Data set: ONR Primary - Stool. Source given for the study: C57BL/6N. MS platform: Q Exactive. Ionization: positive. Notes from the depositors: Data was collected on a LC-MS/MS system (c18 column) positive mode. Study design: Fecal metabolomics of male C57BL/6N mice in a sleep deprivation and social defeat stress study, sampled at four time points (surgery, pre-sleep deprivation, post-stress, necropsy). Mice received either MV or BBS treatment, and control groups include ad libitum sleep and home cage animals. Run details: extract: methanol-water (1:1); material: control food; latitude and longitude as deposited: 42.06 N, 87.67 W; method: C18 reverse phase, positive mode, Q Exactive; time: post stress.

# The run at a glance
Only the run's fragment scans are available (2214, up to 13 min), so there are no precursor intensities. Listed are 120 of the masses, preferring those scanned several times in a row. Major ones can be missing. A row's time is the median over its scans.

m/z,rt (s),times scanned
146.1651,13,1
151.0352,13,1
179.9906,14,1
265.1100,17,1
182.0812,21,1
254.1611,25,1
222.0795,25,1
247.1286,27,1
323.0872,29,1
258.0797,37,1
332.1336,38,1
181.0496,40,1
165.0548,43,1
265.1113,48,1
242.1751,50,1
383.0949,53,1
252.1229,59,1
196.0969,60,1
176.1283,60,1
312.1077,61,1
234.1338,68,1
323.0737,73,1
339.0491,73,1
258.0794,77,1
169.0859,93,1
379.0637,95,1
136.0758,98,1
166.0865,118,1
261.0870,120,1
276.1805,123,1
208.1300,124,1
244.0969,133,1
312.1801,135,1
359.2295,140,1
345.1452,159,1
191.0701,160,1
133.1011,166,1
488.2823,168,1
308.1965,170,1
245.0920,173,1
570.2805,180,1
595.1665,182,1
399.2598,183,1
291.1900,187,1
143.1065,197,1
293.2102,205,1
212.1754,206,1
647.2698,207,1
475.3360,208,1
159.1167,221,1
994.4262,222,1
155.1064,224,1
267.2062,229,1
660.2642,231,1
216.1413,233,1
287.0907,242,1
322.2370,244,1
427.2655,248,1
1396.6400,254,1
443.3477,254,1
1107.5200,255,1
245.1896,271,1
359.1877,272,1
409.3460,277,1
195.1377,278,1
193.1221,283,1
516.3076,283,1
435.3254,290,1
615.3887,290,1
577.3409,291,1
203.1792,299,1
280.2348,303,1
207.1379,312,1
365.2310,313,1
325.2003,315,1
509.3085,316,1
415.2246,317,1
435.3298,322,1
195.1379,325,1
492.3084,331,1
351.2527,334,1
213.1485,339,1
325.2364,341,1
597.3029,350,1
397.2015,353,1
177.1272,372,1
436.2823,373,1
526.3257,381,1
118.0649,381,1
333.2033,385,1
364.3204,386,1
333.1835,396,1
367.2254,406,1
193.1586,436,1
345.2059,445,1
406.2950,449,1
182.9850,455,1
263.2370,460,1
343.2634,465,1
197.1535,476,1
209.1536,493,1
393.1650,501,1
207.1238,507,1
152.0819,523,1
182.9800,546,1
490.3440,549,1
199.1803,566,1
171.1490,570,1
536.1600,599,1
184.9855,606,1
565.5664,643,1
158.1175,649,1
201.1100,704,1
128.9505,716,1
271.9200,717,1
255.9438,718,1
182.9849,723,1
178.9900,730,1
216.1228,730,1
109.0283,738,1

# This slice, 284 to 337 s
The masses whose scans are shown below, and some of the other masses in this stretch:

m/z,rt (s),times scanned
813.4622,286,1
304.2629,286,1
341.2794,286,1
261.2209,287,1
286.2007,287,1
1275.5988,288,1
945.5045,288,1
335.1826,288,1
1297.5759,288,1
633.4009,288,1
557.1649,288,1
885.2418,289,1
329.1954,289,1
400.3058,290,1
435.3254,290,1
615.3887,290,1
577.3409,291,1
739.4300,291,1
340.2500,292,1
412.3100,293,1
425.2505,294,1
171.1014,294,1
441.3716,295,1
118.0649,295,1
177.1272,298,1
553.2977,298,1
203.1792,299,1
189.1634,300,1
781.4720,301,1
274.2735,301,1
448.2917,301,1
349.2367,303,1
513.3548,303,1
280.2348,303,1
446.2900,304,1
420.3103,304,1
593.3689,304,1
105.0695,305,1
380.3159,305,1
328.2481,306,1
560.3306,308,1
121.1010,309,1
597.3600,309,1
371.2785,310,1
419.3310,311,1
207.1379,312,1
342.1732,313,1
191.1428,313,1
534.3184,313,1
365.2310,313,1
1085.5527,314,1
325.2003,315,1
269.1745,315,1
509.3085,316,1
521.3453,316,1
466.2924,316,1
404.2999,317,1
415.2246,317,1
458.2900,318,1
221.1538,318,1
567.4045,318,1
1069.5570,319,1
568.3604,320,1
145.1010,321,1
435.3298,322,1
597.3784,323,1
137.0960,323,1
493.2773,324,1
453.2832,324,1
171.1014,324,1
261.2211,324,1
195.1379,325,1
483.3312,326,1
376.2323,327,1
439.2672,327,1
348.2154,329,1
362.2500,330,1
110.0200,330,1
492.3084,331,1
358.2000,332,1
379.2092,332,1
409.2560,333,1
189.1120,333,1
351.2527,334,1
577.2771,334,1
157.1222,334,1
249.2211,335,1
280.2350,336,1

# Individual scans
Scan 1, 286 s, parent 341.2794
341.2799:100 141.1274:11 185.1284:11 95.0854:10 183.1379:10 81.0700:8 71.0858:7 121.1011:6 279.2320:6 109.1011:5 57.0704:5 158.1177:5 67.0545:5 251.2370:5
Ion formula probably C19H37N2O3+. A better scan would help confirm this. Confidence 0.85.
Peak assignments: m/z 341.2799 C19H37N2O3+ precursor | m/z 279.2320 C18H31O2+ (loss of CH6N2O) | m/z 251.2370 C17H31O+ (loss of C2H6N2O2) | m/z 185.1284 C9H17N2O2+ | m/z 183.1379 C11H19O2+ | m/z 158.1177 C8H16NO2+ | m/z 141.1274 C9H17O+ | m/z 121.1011 C9H13+ | m/z 109.1011 C8H13+ | m/z 95.0854 C7H11+ | m/z 81.0700 C6H9+ | m/z 71.0858 C5H11+ | m/z 67.0545 C5H7+ | m/z 57.0704 C4H9+

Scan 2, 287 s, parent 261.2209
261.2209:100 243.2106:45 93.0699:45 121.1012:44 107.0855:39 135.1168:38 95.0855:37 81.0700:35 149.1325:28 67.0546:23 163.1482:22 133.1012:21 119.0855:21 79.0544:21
Tentatively the lipid FA 18:3 (C18H30O2, [M+H-H2O]+). Confidence 0.54.
Peak assignments: m/z 261.2209 C18H29O+ precursor | m/z 243.2106 C18H27+ (loss of H2O) | m/z 163.1482 C12H19+ (loss of C6H10O) | m/z 149.1325 C11H17+ | m/z 135.1168 C10H15+ | m/z 133.1012 C10H13+ | m/z 121.1012 C9H13+ | m/z 119.0855 C9H11+ | m/z 107.0855 C8H11+ | m/z 95.0855 C7H11+ | m/z 93.0699 C7H9+ | m/z 81.0700 C6H9+ | m/z 79.0544 C6H7+ | m/z 67.0546 C5H7+

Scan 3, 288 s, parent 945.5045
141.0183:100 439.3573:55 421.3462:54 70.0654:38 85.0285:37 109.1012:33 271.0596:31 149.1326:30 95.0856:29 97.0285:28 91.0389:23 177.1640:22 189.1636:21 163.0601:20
Low-mass fragments fit 149.1326 C11H17+, 141.0183 C6H5O4+, 109.1012 C8H13+, 97.0285 C5H5O2+, 95.0856 C7H11+, 91.0389 C3H7O3+, 85.0285 C4H5O2+, 70.0654 C4H8N+.

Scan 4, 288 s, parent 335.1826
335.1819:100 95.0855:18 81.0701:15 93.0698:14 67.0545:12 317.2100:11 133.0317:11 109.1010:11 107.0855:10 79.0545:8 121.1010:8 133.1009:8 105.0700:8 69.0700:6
Ion formula probably C17H28NaO5+. Confidence 0.59.
Peak assignments: m/z 335.1819 C17H28NaO5+ precursor | m/z 133.1009 C10H13+ | m/z 121.1010 C9H13+ | m/z 109.1010 C8H13+ | m/z 107.0855 C8H11+ | m/z 105.0700 C8H9+ | m/z 95.0855 C7H11+ | m/z 93.0698 C7H9+ | m/z 81.0701 C6H9+ | m/z 79.0545 C6H7+ | m/z 69.0700 C5H9+ | m/z 67.0545 C5H7+

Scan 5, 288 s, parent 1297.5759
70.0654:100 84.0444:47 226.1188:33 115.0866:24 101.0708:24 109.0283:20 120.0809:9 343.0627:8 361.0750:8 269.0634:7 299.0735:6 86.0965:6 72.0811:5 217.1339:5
Low-mass fragments fit 120.0809 C8H10N+, 115.0866 C5H11N2O+, 109.0283 C6H5O2+, 101.0708 C4H9N2O+, 86.0965 C5H12N+, 84.0444 C4H6NO+, 72.0811 C4H10N+, 70.0654 C4H8N+.

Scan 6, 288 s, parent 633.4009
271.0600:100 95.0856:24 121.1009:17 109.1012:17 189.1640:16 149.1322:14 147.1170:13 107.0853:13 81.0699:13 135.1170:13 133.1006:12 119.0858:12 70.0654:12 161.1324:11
Low-mass fragments fit 161.1324 C12H17+, 149.1322 C11H17+, 147.1170 C11H15+, 135.1170 C10H15+, 133.1006 C10H13+, 121.1009 C9H13+, 119.0858 C9H11+, 109.1012 C8H13+, 107.0853 C8H11+, 95.0856 C7H11+, 81.0699 C6H9+, 70.0654 C4H8N+.

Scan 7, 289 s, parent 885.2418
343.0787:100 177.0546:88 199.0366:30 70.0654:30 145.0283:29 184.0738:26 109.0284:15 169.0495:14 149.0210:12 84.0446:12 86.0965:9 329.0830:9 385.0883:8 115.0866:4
Low-mass fragments fit 109.0284 C6H5O2+, 86.0965 C5H12N+, 84.0446 C4H6NO+, 70.0654 C4H8N+.

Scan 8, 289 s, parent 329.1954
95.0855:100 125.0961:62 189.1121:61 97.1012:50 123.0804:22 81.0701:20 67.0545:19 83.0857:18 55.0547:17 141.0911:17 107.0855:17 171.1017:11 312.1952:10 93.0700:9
Ion C17H29O6+, likely [M+H]+ of C17H28O6; structure open. Confidence 0.80.
Peak assignments: m/z 189.1121 C9H17O4+ | m/z 171.1017 C9H15O3+ | m/z 141.0911 C8H13O2+ | m/z 125.0961 C8H13O+ | m/z 123.0804 C8H11O+ | m/z 107.0855 C8H11+ | m/z 97.1012 C7H13+ | m/z 95.0855 C7H11+ | m/z 93.0700 C7H9+ | m/z 83.0857 C6H11+ | m/z 81.0701 C6H9+ | m/z 67.0545 C5H7+ | m/z 55.0547 C4H7+

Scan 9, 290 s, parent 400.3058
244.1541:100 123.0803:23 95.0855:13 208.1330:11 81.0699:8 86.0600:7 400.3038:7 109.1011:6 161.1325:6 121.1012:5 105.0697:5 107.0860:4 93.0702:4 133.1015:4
Ion formula probably C22H42NO5+. The call may need more than this one scan. Confidence 0.71.
Peak assignments: m/z 400.3038 C22H42NO5+ precursor | m/z 244.1541 C12H22NO4+ | m/z 208.1330 C12H18NO2+ | m/z 161.1325 C12H17+ | m/z 133.1015 C10H13+ | m/z 123.0803 C8H11O+ | m/z 121.1012 C9H13+ | m/z 109.1011 C8H13+ | m/z 107.0860 C8H11+ | m/z 105.0697 C8H9+ | m/z 95.0855 C7H11+ | m/z 93.0702 C7H9+ | m/z 86.0600 C4H8NO+ | m/z 81.0699 C6H9+
Possible structures for C22H41NO5 [M+H]+ (probability): 0.10 2-(heptadecanoylamino)pentanedioic acid, CCCCCCCCCCCCCCCCC(=O)NC(CCC(=O)O)C(=O)O (in silico) | 0.90 something else

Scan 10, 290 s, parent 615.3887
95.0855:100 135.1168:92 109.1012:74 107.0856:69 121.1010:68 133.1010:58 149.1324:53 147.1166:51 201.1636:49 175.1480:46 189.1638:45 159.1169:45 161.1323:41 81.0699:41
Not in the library, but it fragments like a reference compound (CC(=O)OCC1(C)C(OC(C)=O)CCC2(C)CC3CCC4C(=CC(=O)C5C(C)(C)C(OC(C)=O)CCC45C)CC3(C)CC21) offset by +15.9949 = +O. (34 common, 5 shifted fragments) Ion C36H55O8+, neutral C36H54O8. Most simply an extra oxygen (hydroxylated or oxidized form), position undetermined.
Peak assignments: m/z 201.1636 C15H21+ | m/z 189.1638 C14H21+ | m/z 175.1480 C13H19+ | m/z 161.1323 C12H17+ | m/z 159.1169 C12H15+ | m/z 149.1324 C11H17+ | m/z 147.1166 C11H15+ | m/z 135.1168 C10H15+ | m/z 133.1010 C10H13+ | m/z 121.1010 C9H13+ | m/z 109.1012 C8H13+ | m/z 107.0856 C8H11+ | m/z 95.0855 C7H11+ | m/z 81.0699 C6H9+

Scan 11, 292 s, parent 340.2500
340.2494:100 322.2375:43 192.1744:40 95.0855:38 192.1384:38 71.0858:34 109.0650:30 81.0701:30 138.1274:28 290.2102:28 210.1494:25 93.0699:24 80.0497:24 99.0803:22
Low-mass fragments fit 138.1274 C9H16N+, 109.0650 C7H9O+, 99.0803 C6H11O+, 95.0855 C7H11+, 93.0699 C7H9+, 81.0701 C6H9+, 80.0497 C5H6N+, 71.0858 C5H11+.

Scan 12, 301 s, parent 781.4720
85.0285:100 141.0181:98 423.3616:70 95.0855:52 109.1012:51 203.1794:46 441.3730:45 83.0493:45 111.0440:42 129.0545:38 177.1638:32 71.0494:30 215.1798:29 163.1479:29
Ion C42H69O13+, likely [M+H]+ of C42H68O13; structure open. Confidence 0.91.
Peak assignments: m/z 441.3730 C30H49O2+ | m/z 423.3616 C30H47O+ | m/z 215.1798 C16H23+ | m/z 203.1794 C15H23+ | m/z 177.1638 C13H21+ | m/z 163.1479 C12H19+ | m/z 141.0181 C6H5O4+ | m/z 129.0545 C6H9O3+ | m/z 111.0440 C6H7O2+ | m/z 109.1012 C8H13+ | m/z 95.0855 C7H11+ | m/z 85.0285 C4H5O2+ | m/z 83.0493 C5H7O+ | m/z 71.0494 C4H7O+

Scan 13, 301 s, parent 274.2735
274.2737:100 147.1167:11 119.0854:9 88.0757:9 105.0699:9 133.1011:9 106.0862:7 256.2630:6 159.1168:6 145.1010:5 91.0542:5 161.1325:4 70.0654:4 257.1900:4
Composition C16H36NO2+; not identified further.

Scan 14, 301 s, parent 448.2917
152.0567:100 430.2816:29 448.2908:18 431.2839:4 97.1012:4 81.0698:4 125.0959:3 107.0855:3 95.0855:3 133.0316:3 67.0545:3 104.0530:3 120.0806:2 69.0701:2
Ion C23H38N5O4+, likely [M+H]+ of C23H37N5O4; structure open. Confidence 0.79.
Peak assignments: m/z 448.2908 C23H38N5O4+ precursor | m/z 430.2816 C23H36N5O3+ (loss of H2O) | m/z 152.0567 C5H6N5O+
Possible structures for C23H37N5O4 [M+H]+ (probability): 0.18 O=C(O)CCCCCCCCCCCCCCCCC(=O)Nc1nc2[nH]cnc2c(=O)[nH]1 (in silico) | 0.82 something else

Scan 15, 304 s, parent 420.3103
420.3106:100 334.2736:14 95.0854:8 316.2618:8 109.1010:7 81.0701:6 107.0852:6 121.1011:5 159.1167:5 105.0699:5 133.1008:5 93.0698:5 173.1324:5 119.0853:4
Composition C25H42NO4+; not identified further. Confidence 1.00.
Peak assignments: m/z 420.3106 C25H42NO4+ precursor | m/z 334.2736 C21H36NO2+ (loss of C4H6O2) | m/z 173.1324 C13H17+ | m/z 159.1167 C12H15+ | m/z 133.1008 C10H13+ | m/z 121.1011 C9H13+ | m/z 119.0853 C9H11+ | m/z 109.1010 C8H13+ | m/z 107.0852 C8H11+ | m/z 105.0699 C8H9+ | m/z 95.0854 C7H11+ | m/z 93.0698 C7H9+ | m/z 81.0701 C6H9+

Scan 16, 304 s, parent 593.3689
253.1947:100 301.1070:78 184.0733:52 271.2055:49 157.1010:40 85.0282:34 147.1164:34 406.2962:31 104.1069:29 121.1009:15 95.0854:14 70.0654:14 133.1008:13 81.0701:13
Tentative formulas, best first: C34H49N4O5+ 0.08. Low-mass fragments fit 157.1010 C12H13+, 147.1164 C11H15+, 133.1008 C10H13+, 121.1009 C9H13+, 104.1069 C5H14NO+, 95.0854 C7H11+, 85.0282 C4H5O2+, 81.0701 C6H9+, 70.0654 C4H8N+.

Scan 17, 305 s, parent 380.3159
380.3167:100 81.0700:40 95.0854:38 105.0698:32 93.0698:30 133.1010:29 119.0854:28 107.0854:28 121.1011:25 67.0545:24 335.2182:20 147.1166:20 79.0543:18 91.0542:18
Composition C23H42NO3+; not identified further. Confidence 0.99.
Peak assignments: m/z 380.3167 C23H42NO3+ precursor | m/z 147.1166 C11H15+ | m/z 133.1010 C10H13+ | m/z 121.1011 C9H13+ | m/z 119.0854 C9H11+ | m/z 107.0854 C8H11+ | m/z 105.0698 C8H9+ | m/z 95.0854 C7H11+ | m/z 93.0698 C7H9+ | m/z 91.0542 C7H7+ | m/z 81.0700 C6H9+ | m/z 79.0543 C6H7+ | m/z 67.0545 C5H7+

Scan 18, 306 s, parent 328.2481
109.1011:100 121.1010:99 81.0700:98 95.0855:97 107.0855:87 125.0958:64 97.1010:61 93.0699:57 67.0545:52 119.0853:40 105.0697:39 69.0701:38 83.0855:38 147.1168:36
Composition C18H34NO4+; not identified further. Confidence 0.97.
Peak assignments: m/z 147.1168 C11H15+ | m/z 125.0958 C8H13O+ | m/z 121.1010 C9H13+ | m/z 119.0853 C9H11+ | m/z 109.1011 C8H13+ | m/z 107.0855 C8H11+ | m/z 105.0697 C8H9+ | m/z 97.1010 C7H13+ | m/z 95.0855 C7H11+ | m/z 93.0699 C7H9+ | m/z 83.0855 C6H11+ | m/z 81.0700 C6H9+ | m/z 69.0701 C5H9+ | m/z 67.0545 C5H7+

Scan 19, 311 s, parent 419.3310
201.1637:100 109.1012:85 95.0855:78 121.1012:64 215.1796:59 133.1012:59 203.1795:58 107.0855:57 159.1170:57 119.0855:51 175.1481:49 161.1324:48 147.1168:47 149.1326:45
Low-mass fragments fit 161.1324 C12H17+, 159.1170 C12H15+, 149.1326 C11H17+, 147.1168 C11H15+, 133.1012 C10H13+, 121.1012 C9H13+, 119.0855 C9H11+, 109.1012 C8H13+, 107.0855 C8H11+, 95.0855 C7H11+.

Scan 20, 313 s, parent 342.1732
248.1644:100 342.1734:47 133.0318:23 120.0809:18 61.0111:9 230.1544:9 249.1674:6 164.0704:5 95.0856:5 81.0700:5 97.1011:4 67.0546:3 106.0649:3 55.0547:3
Ion formula probably C17H28NO4S+. Confidence 0.59.
Peak assignments: m/z 342.1734 C17H28NO4S+ precursor | m/z 248.1644 C15H22NO2+ (loss of C2H6O2S) | m/z 230.1544 C15H20NO+ | m/z 164.0704 C9H10NO2+ | m/z 133.0318 C5H9O2S+ | m/z 120.0809 C8H10N+ | m/z 95.0856 C7H11+ | m/z 81.0700 C6H9+ | m/z 61.0111 C2H5S+

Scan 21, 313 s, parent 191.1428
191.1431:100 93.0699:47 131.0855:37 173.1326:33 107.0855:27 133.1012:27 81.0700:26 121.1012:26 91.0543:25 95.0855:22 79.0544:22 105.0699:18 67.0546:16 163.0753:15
Level 3: related to the [M+H-2H2O]+ ion of Dihydrojasmonic Acid, CCCCCC1C(=O)CCC1CC(=O)O, with +CH2 (+14.0157 Da). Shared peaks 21, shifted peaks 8. Ion formula C13H19O+. Reads as one more CH2 (methylated form or homolog). The scaffold is a hypothesis.
Peak assignments: m/z 191.1431 C13H19O+ precursor | m/z 173.1326 C13H17+ (loss of H2O) | m/z 133.1012 C10H13+ (loss of C3H6O) | m/z 131.0855 C10H11+ (loss of C3H8O) | m/z 121.1012 C9H13+ (loss of C4H6O) | m/z 107.0855 C8H11+ (loss of C5H8O) | m/z 105.0699 C8H9+ (loss of C5H10O) | m/z 95.0855 C7H11+ (loss of C6H8O) | m/z 93.0699 C7H9+ (loss of C6H10O) | m/z 91.0543 C7H7+ | m/z 81.0700 C6H9+ | m/z 79.0544 C6H7+ | m/z 67.0546 C5H7+

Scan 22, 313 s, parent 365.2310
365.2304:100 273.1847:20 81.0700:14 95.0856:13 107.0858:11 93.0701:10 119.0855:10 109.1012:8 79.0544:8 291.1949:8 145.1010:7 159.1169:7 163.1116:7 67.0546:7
Composition C21H33O5+; not identified further. Confidence 1.00.
Peak assignments: m/z 365.2304 C21H33O5+ precursor | m/z 291.1949 C18H27O3+ (loss of C3H6O2) | m/z 273.1847 C18H25O2+ (loss of C3H8O3) | m/z 163.1116 C11H15O+ | m/z 159.1169 C12H15+ | m/z 145.1010 C11H13+ | m/z 119.0855 C9H11+ | m/z 109.1012 C8H13+ | m/z 107.0858 C8H11+ | m/z 95.0856 C7H11+ | m/z 93.0701 C7H9+ | m/z 81.0700 C6H9+ | m/z 79.0544 C6H7+ | m/z 67.0546 C5H7+

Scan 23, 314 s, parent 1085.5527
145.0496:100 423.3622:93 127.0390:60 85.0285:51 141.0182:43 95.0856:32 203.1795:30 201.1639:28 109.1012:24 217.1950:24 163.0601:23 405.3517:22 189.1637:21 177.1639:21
Composition C54H85O22+; not identified further. Confidence 0.98.
Peak assignments: m/z 423.3622 C30H47O+ | m/z 405.3517 C30H45+ | m/z 217.1950 C16H25+ | m/z 203.1795 C15H23+ | m/z 201.1639 C15H21+ | m/z 189.1637 C14H21+ | m/z 177.1639 C13H21+ | m/z 163.0601 C6H11O5+ | m/z 145.0496 C6H9O4+ | m/z 141.0182 C6H5O4+ | m/z 127.0390 C6H7O3+ | m/z 109.1012 C8H13+ | m/z 95.0856 C7H11+ | m/z 85.0285 C4H5O2+

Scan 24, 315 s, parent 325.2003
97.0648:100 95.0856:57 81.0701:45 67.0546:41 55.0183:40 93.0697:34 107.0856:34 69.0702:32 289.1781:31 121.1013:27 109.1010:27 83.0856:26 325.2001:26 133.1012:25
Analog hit: FA 18:3;O2 | [M+H-H2O]+ | delta +31.9898 | +O2. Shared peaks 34, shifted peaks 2. That gives C18H29O5+. Most simply two more oxygens, position undetermined. The link is tentative.
Peak assignments: m/z 325.2001 C18H29O5+ precursor | m/z 133.1012 C10H13+ | m/z 121.1013 C9H13+ | m/z 109.1010 C8H13+ | m/z 107.0856 C8H11+ | m/z 97.0648 C6H9O+ | m/z 95.0856 C7H11+ | m/z 93.0697 C7H9+ | m/z 83.0856 C6H11+ | m/z 81.0701 C6H9+ | m/z 69.0702 C5H9+ | m/z 67.0546 C5H7+ | m/z 55.0183 C3H3O+

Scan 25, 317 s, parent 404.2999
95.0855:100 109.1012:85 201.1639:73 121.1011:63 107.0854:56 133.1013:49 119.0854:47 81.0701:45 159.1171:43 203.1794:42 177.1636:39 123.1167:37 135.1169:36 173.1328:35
Ion formula probably C21H42NO6+. Another ion of the same compound would help confirm this. Confidence 0.66.
Peak assignments: m/z 203.1794 C15H23+ | m/z 201.1639 C15H21+ | m/z 177.1636 C13H21+ | m/z 173.1328 C13H17+ | m/z 159.1171 C12H15+ | m/z 135.1169 C10H15+ | m/z 133.1013 C10H13+ | m/z 123.1167 C9H15+ | m/z 121.1011 C9H13+ | m/z 119.0854 C9H11+ | m/z 109.1012 C8H13+ | m/z 107.0854 C8H11+ | m/z 95.0855 C7H11+ | m/z 81.0701 C6H9+

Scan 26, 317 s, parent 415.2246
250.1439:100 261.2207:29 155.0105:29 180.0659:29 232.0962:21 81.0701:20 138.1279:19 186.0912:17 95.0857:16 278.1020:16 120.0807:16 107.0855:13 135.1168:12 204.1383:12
Low-mass fragments fit 138.1279 C9H16N+, 135.1168 C10H15+, 120.0807 C8H10N+, 107.0855 C8H11+, 95.0857 C7H11+, 81.0701 C6H9+.

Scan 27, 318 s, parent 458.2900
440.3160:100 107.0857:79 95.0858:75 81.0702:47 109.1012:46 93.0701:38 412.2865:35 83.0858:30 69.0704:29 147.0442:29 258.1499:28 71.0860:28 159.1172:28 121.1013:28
Ion formula probably C27H40NO5+. Confidence 0.80.
Peak assignments: m/z 258.1499 C16H20NO2+ | m/z 159.1172 C12H15+ | m/z 147.0442 C9H7O2+ | m/z 121.1013 C9H13+ | m/z 109.1012 C8H13+ | m/z 107.0857 C8H11+ | m/z 95.0858 C7H11+ | m/z 93.0701 C7H9+ | m/z 83.0858 C6H11+ | m/z 81.0702 C6H9+ | m/z 71.0860 C5H11+ | m/z 69.0704 C5H9+

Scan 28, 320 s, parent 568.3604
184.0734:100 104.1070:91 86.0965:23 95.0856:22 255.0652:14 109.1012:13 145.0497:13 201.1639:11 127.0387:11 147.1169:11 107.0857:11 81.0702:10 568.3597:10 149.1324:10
Tentative formulas, best first: C27H55NO9P+ 0.65; C34H50NO6+ 0.10. Top candidate: [M+H]+ of C27H54NO9P. If C27H55NO9P+: assigned ions: 201.1639 C15H21+, 184.0734 C5H15NO4P+, 149.1324 C11H17+, 147.1169 C11H15+, 145.0497 C6H9O4+, 127.0387 C6H7O3+, 109.1012 C8H13+, 107.0857 C8H11+, 104.1070 C5H14NO+, 95.0856 C7H11+, 86.0965 C5H12N+, 81.0702 C6H9+.

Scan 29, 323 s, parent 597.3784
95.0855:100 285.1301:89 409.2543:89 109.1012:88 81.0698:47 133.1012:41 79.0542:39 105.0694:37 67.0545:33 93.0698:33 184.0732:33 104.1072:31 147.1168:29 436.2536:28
Low-mass fragments fit 147.1168 C11H15+, 133.1012 C10H13+, 109.1012 C8H13+, 105.0694 C8H9+, 104.1072 C5H14NO+, 95.0855 C7H11+, 93.0698 C7H9+, 81.0698 C6H9+, 79.0542 C6H7+, 67.0545 C5H7+.

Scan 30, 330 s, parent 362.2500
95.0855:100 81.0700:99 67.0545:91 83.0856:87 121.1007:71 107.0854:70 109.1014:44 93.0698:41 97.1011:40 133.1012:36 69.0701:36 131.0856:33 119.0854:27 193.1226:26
Tentative formulas, best first: C22H36NOS+ 0.14. Low-mass fragments fit 133.1012 C10H13+, 131.0856 C10H11+, 121.1007 C9H13+, 119.0854 C9H11+, 109.1014 C8H13+, 107.0854 C8H11+, 97.1011 C7H13+, 95.0855 C7H11+, 93.0698 C7H9+, 83.0856 C6H11+, 81.0700 C6H9+, 69.0701 C5H9+, 67.0545 C5H7+.

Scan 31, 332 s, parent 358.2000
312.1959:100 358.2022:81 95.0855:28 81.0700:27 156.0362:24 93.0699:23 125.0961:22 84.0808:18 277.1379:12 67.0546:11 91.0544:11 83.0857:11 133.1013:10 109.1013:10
Composition C21H28NO4+; not identified further. Confidence 0.99.
Peak assignments: m/z 358.2022 C21H28NO4+ precursor | m/z 312.1959 C20H26NO2+ (loss of CH2O2) | m/z 133.1013 C10H13+ | m/z 125.0961 C8H13O+ | m/z 109.1013 C8H13+ | m/z 95.0855 C7H11+ | m/z 93.0699 C7H9+ | m/z 91.0544 C7H7+ | m/z 84.0808 C5H10N+ | m/z 83.0857 C6H11+ | m/z 81.0700 C6H9+ | m/z 67.0546 C5H7+

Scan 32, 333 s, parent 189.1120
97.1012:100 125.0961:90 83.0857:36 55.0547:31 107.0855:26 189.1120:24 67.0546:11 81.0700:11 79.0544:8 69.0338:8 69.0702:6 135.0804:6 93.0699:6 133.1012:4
[M+H]+ of Azelaic acid (C9H16O4); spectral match. O=C(O)CCCCCCCC(=O)O Shorthand FA 9:1;O2. Isomers are not excluded. Compound class: Lipids and lipid-like molecules > Fatty Acyls.
Peak assignments: m/z 189.1120 C9H17O4+ precursor | m/z 135.0804 C9H11O+ (loss of 3 H2O) | m/z 125.0961 C8H13O+ (loss of CH2O2 + H2O) | m/z 107.0855 C8H11+ | m/z 97.1012 C7H13+ (loss of C2H4O4) | m/z 93.0699 C7H9+ | m/z 83.0857 C6H11+ | m/z 81.0700 C6H9+ | m/z 79.0544 C6H7+ | m/z 69.0702 C5H9+ | m/z 69.0338 C4H5O+ | m/z 67.0546 C5H7+ | m/z 55.0547 C4H7+

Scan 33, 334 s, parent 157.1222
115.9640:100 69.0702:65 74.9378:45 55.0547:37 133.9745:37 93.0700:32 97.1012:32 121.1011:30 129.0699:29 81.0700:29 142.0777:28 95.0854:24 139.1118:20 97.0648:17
Ion C9H17O2+, likely [M+H]+ of C9H16O2; structure open. Confidence 0.86.
Peak assignments: m/z 139.1118 C9H15O+ (loss of H2O) | m/z 121.1011 C9H13+ (loss of 2 H2O) | m/z 97.1012 C7H13+ (loss of C2H4O2) | m/z 97.0648 C6H9O+ (loss of C3H8O) | m/z 95.0854 C7H11+ (loss of C2H6O2) | m/z 93.0700 C7H9+ | m/z 81.0700 C6H9+ (loss of C3H8O2) | m/z 69.0702 C5H9+ (loss of C4H8O2) | m/z 55.0547 C4H7+
Possible structures for C9H16O2 [M+H]+ (probability): 0.27 Delta-nonalactone, CCCCC1CCCC(=O)O1 | 0.05 3-Methyl-4-octanolide, CCCCC1OC(=O)CC1C | 0.03 -Nonanolactone, CCCCCC1CCC(=O)O1 | 0.65 something else

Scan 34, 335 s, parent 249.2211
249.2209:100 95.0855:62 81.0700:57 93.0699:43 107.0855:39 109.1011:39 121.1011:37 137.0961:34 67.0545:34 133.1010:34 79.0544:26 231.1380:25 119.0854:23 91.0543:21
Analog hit: b-Caryophyllene oxide | C=C1CCC2OC2(C)CCC2C1CC2(C)C | [M+H]+ | delta +28.0313 | +C2H4. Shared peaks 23, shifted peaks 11. Ion C17H29O+, neutral C17H28O. The scaffold is a hypothesis.
Peak assignments: m/z 249.2209 C17H29O+ precursor | m/z 137.0961 C9H13O+ | m/z 133.1010 C10H13+ | m/z 121.1011 C9H13+ | m/z 119.0854 C9H11+ | m/z 109.1011 C8H13+ | m/z 107.0855 C8H11+ | m/z 95.0855 C7H11+ | m/z 93.0699 C7H9+ | m/z 91.0543 C7H7+ | m/z 81.0700 C6H9+ | m/z 79.0544 C6H7+ | m/z 67.0545 C5H7+

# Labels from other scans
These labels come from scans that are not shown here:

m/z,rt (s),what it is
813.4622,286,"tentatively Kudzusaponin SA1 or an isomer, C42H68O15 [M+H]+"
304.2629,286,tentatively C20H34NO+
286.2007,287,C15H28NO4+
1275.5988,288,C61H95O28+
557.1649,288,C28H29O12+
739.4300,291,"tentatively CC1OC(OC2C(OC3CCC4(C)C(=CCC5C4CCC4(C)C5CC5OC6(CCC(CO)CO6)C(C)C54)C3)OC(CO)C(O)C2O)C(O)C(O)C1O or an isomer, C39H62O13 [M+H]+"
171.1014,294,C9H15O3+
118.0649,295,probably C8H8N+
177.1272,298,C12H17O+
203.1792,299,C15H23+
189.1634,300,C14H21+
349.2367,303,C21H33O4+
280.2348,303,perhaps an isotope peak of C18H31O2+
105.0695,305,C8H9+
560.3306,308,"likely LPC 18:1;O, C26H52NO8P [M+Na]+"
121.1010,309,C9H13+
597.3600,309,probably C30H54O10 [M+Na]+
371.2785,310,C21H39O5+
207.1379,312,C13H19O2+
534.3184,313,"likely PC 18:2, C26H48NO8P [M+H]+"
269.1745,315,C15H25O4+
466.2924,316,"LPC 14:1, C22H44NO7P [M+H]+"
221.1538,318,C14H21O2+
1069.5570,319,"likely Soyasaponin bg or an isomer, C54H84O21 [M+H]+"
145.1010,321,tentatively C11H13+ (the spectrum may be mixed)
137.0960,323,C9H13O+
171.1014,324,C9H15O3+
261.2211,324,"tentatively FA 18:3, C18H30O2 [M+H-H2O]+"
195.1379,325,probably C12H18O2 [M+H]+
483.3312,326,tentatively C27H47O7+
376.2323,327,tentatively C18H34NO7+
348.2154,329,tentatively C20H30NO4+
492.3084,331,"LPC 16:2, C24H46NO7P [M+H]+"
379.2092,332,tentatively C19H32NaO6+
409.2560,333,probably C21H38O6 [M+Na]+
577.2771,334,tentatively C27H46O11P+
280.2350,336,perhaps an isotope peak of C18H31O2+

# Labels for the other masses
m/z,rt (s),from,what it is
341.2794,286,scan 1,tentatively C19H37N2O3+
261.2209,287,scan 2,"tentatively FA 18:3, C18H30O2 [M+H-H2O]+"
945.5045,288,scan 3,unknown
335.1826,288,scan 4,tentatively C17H28NaO5+
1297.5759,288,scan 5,unknown
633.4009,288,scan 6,unknown
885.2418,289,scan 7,unknown
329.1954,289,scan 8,probably C17H28O6 [M+H]+
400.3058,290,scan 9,tentatively C22H42NO5+
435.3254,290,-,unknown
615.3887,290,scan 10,C36H55O8+
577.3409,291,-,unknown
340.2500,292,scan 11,unknown
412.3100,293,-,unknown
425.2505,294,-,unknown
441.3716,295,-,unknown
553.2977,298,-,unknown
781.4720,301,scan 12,probably C42H68O13 [M+H]+
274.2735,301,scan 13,probably C16H36NO2+
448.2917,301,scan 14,probably C23H37N5O4 [M+H]+
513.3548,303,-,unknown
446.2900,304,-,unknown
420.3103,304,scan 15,C25H42NO4+
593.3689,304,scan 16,unknown
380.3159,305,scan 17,C23H42NO3+
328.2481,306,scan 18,C18H34NO4+
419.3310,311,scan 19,unknown
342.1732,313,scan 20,tentatively C17H28NO4S+
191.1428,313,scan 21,C13H19O+
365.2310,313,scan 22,C21H33O5+
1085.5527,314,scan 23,C54H85O22+
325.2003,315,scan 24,C18H29O5+
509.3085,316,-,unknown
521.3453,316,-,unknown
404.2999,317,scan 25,tentatively C21H42NO6+
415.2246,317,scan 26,unknown
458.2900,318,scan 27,tentatively C27H40NO5+
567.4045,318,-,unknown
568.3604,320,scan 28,unknown
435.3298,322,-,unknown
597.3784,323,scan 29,unknown
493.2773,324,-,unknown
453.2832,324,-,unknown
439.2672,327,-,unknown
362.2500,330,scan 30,unknown
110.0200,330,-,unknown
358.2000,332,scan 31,C21H28NO4+
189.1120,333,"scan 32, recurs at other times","putatively Azelaic acid, C9H16O4 [M+H]+ (perhaps background, or a peak's tail)"
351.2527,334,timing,probably [M+H-2H2O]+ of the molecule that gives 409.2560 (C21H38O6)
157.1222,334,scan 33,probably C9H16O2 [M+H]+
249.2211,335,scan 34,probably C17H28O [M+H]+

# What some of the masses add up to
- At 333 s, 2 masses probably come from one molecule, C21H38O6: 409.2560 [M+Na]+ and 351.2527 [M+H-2H2O]+.